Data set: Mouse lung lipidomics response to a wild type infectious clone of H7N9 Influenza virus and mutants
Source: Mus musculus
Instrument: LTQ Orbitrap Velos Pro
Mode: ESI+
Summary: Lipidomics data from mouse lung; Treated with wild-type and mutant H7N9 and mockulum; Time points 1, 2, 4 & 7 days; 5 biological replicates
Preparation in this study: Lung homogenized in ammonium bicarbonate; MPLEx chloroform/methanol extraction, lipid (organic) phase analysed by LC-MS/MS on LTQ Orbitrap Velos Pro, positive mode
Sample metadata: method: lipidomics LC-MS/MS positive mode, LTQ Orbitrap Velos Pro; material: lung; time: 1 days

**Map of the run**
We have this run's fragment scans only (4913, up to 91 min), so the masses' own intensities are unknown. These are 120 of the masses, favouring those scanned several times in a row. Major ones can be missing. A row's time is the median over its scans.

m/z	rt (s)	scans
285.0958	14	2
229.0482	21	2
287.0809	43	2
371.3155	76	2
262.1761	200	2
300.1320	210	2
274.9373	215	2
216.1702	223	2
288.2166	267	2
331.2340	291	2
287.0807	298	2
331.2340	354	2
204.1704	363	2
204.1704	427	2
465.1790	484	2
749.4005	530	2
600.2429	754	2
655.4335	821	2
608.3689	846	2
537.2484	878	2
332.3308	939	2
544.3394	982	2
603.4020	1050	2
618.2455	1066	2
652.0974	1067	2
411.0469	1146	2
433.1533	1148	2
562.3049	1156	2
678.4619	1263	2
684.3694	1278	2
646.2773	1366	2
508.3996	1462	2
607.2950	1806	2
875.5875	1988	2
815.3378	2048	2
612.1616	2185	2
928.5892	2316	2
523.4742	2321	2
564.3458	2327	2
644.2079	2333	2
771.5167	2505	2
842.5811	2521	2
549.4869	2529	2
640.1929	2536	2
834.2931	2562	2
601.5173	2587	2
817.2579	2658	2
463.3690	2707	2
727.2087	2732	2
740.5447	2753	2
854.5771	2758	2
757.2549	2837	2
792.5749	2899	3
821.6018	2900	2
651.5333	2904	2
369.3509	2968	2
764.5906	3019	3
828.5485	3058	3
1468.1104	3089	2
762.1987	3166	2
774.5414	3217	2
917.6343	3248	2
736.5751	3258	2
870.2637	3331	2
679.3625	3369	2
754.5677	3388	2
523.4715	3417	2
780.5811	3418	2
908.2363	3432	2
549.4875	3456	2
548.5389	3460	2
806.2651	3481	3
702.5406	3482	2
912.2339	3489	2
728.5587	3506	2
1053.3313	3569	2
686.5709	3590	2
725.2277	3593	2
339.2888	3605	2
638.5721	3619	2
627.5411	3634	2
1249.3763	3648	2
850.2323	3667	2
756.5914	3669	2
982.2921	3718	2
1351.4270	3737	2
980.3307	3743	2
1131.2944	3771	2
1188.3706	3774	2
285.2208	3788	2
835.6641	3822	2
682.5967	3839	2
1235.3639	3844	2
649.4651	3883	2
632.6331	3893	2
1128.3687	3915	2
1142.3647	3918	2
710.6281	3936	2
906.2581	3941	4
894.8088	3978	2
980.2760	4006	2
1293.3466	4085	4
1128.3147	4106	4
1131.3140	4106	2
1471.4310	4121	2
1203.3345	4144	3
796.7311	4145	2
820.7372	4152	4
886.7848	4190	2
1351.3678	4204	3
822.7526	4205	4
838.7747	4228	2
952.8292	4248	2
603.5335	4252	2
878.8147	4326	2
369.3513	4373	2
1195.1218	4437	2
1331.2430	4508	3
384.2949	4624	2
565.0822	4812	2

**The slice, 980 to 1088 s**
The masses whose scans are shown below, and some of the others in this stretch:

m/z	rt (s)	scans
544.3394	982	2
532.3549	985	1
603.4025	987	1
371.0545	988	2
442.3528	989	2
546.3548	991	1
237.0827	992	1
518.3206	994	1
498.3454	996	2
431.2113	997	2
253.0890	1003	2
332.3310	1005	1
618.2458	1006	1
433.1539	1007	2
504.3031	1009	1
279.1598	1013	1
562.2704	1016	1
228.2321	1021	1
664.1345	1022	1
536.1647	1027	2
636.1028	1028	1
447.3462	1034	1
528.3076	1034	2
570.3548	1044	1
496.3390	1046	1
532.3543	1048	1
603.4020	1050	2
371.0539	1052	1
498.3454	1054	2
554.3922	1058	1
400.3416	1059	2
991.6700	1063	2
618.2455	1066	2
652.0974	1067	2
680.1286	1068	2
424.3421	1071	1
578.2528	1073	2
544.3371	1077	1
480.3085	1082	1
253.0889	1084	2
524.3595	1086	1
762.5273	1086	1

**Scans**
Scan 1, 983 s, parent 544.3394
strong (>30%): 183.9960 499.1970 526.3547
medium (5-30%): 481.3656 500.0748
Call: The ion is C28H51NO7P+. A better scan would help confirm this. Much of the strong signal is not assigned to this ion.

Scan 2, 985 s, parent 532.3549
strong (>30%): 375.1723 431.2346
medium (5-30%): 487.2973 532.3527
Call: Mass differences fit C2H7N to 487.2973. Tentative formulas, best first: C31H51NO4P+ 0.22.

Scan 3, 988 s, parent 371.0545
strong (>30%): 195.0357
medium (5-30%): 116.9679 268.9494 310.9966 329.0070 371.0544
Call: Likely metal adduct ion. Estimated probability 0.78.

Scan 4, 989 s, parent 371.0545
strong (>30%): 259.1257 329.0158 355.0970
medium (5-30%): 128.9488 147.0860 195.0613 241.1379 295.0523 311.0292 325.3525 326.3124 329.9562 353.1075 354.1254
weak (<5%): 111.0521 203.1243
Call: Likely metal adduct ion. A better scan would help confirm this. Estimated probability 0.76.

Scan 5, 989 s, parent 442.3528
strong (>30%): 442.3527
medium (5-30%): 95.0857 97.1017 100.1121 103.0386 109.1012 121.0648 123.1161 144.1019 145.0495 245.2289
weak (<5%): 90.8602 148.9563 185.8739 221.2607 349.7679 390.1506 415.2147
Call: Ion formula probably C25H48NO5+. Estimated probability 0.56.
Peak assignments: 442.3527: C25H48NO5+ (precursor); 145.0495: C6H9O4+; 144.1019: C7H14NO2+; 123.1161: C9H15+; 121.0648: C8H9O+; 109.1012: C8H13+; 103.0386: C4H7O3+; 100.1121: C6H14N+; 97.1017: C7H13+; 95.0857: C7H11+

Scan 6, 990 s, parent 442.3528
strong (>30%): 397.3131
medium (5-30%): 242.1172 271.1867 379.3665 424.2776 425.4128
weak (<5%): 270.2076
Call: Ion formula probably C25H48NO5+. A better scan would help confirm this. Much of the strong signal is not assigned to this ion.

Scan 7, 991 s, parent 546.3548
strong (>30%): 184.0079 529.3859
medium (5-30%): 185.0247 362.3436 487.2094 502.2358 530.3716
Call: The ion is C28H53NO7P+. A better scan would help confirm this. Much of the strong signal is not assigned to this ion.

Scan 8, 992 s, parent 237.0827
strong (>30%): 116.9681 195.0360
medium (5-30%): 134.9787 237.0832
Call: Likely inorganic or metal-containing ion. Estimated probability 0.93.

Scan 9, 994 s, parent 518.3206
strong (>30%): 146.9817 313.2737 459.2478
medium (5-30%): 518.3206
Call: Likely formula C24H50NO7P ([M+Na]+, ion C24H50NNaO7P+). Estimated probability 1.00.
Peak assignments: 518.3206: C24H50NNaO7P+ (precursor); 459.2478: C21H41NaO7P+ loss of C3H9N; 313.2737: C19H37O3+; 146.9817: C2H5NaO4P+

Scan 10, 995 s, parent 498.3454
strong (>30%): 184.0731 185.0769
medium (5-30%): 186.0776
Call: The ion is C24H51NO7P+. What was isolated is the M+2 isotope of that ion. Estimated probability 0.92.

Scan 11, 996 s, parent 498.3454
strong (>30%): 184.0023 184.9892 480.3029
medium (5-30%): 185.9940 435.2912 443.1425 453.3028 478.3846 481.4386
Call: Ion formula probably C24H51NO7P+. What was isolated is the M+2 isotope of that ion.

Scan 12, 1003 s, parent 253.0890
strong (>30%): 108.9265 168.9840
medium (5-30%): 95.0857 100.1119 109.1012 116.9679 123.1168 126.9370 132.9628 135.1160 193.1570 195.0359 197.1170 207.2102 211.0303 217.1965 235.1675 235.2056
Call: Low-mass fragments fit 123.1168 C9H15+, 109.1012 C8H13+, 95.0857 C7H11+.

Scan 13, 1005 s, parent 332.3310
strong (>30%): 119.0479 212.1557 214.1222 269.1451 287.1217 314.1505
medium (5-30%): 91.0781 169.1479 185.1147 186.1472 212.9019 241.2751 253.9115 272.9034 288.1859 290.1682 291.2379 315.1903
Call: Ion formula probably C23H42N+. A better scan would help confirm this. Much of the strong signal is not assigned to this ion.

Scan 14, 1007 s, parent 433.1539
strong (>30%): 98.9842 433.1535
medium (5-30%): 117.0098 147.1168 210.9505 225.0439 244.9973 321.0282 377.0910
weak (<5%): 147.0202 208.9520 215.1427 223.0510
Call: Mass differences fit C4H8 to 377.0910. Low-mass fragments fit 147.1168 C11H15+.

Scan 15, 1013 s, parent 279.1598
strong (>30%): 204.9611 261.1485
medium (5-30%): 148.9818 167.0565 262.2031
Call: Ion formula probably C16H23O4+. A better scan would help confirm this. Much of the strong signal is not assigned to this ion.

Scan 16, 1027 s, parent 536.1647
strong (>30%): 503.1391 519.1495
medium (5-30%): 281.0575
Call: Likely siloxane background ion. A better scan would help confirm this. Estimated probability 0.93.

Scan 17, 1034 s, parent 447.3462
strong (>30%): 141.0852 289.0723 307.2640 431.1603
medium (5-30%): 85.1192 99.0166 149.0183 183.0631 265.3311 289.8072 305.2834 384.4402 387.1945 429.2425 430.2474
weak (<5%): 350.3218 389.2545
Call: Ion formula probably C28H47O4+. Much of the strong signal is not assigned to this ion.

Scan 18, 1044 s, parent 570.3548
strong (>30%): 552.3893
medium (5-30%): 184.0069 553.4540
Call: The ion is C30H53NO7P+. A better scan would help confirm this. Much of the strong signal is not assigned to this ion.

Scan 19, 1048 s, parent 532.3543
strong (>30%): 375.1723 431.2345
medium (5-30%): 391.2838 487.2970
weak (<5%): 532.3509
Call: Mass differences fit C2H7N to 487.2970. Tentative formulas, best first: C31H51NO4P+ 0.82. If right, neutral C31H50NO4P, [M+H]+. Under C31H51NO4P+: assigned ions: 487.2970 C29H44O4P+, 431.2345 C25H36O4P+, 375.1723 C21H28O4P+.

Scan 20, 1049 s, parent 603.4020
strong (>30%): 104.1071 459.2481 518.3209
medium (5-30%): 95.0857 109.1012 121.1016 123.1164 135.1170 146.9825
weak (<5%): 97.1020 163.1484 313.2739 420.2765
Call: Low-mass fragments fit 135.1170 C10H15+, 123.1164 C9H15+, 121.1016 C9H13+, 109.1012 C8H13+, 104.1071 C5H14NO+, 95.0857 C7H11+.

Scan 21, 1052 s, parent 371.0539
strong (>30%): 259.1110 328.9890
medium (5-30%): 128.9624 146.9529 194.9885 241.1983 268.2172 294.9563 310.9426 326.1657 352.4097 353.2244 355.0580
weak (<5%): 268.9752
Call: Likely metal adduct ion. A better scan would help confirm this. Estimated probability 0.76.

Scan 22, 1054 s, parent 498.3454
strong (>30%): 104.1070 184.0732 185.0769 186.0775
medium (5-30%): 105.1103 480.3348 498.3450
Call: Ion formula probably C24H51NO7P+. What was isolated is the M+2 isotope of that ion. Estimated probability 0.76.

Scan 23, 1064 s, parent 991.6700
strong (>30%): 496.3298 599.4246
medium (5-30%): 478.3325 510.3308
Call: The ion is C48H101N2O14P2+. A better scan would help confirm this. Estimated probability 0.97.
Peak assignments: 478.3325: C31H44NO3+

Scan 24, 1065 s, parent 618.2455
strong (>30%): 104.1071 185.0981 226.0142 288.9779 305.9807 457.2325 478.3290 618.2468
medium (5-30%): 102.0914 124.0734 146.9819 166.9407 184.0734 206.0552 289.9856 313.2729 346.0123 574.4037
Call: Low-mass fragments fit 104.1071 C5H14NO+, 102.0914 C5H12NO+.

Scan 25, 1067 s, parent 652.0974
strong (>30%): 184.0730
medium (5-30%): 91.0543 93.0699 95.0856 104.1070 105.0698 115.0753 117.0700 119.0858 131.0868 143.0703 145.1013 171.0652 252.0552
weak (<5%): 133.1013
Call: Low-mass fragments fit 145.1013 C11H13+, 143.0703 C7H11O3+, 119.0858 C9H11+, 117.0700 C9H9+, 115.0753 C6H11O2+, 105.0698 C8H9+, 104.1070 C5H14NO+, 95.0856 C7H11+, 93.0699 C7H9+, 91.0543 C7H7+.

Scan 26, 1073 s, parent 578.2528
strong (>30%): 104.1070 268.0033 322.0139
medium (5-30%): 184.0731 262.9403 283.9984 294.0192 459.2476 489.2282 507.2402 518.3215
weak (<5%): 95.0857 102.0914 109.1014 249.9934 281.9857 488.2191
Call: Low-mass fragments fit 104.1070 C5H14NO+. Tentative formulas, best first: C28H40N3O8S+ 0.12.

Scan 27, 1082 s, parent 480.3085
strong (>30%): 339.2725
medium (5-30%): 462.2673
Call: Ion formula probably C23H47NO7P+. A better scan would help confirm this.

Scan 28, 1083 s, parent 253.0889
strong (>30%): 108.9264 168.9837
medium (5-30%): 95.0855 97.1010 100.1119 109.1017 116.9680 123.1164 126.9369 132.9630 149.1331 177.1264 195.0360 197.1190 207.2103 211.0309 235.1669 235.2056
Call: Low-mass fragments fit 149.1331 C11H17+, 123.1164 C9H15+, 109.1017 C8H13+, 97.1010 C7H13+, 95.0855 C7H11+.

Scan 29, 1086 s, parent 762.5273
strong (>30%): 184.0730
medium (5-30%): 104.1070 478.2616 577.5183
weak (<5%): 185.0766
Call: Likely formula C40H76NO10P ([M+H]+, ion C40H77NO10P+). Estimated probability 0.86. Class: Glycerophospholipids.
Peak assignments: 577.5183: C37H69O4+ loss of C3H8NO6P; 184.0730: C5H15NO4P+; 104.1070: C5H14NO+

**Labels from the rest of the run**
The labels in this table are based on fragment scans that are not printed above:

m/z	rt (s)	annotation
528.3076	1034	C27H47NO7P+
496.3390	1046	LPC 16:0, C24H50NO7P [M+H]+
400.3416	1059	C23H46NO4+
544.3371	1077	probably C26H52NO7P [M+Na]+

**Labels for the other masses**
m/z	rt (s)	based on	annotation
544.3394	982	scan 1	probably C28H51NO7P+ (the spectrum may be mixed)
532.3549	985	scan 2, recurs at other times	unassigned (perhaps background, or a peak's tail)
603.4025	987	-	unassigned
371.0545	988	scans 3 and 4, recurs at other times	probably a metal adduct ion (perhaps background, or a peak's tail)
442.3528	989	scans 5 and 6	tentatively C25H48NO5+
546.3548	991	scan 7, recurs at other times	probably C28H53NO7P+ (the spectrum may be mixed) (perhaps background, or a peak's tail)
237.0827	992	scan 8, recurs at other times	probably an inorganic or metal-containing ion (perhaps background, or a peak's tail)
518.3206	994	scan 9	probably C24H50NO7P [M+Na]+
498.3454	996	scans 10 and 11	perhaps an isotope peak of C24H51NO7P+
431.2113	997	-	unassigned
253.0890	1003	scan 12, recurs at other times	unassigned (perhaps background, or a peak's tail)
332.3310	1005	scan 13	tentatively C23H42N+ (the spectrum may be mixed)
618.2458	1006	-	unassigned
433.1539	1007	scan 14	unassigned
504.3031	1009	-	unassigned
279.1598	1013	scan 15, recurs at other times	tentatively C16H23O4+ (the spectrum may be mixed) (perhaps background, or a peak's tail)
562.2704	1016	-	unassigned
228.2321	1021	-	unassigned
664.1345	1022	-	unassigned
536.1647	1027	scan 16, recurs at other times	probably a siloxane background ion (perhaps background, or a peak's tail)
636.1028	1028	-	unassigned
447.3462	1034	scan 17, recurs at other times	tentatively C28H47O4+ (the spectrum may be mixed) (perhaps background, or a peak's tail)
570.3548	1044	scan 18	probably C30H53NO7P+ (the spectrum may be mixed)
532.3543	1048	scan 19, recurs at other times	unassigned (perhaps background, or a peak's tail)
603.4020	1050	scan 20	unassigned
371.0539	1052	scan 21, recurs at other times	probably a metal adduct ion (perhaps background, or a peak's tail)
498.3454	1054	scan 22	perhaps an isotope peak of C24H51NO7P+
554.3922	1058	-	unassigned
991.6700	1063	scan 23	probably C48H101N2O14P2+
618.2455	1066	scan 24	unassigned
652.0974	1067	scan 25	unassigned
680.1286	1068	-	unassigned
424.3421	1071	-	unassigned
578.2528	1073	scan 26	unassigned
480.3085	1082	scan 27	tentatively C23H47NO7P+
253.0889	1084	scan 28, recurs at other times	unassigned (perhaps background, or a peak's tail)
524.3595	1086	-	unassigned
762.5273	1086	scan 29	probably C40H76NO10P [M+H]+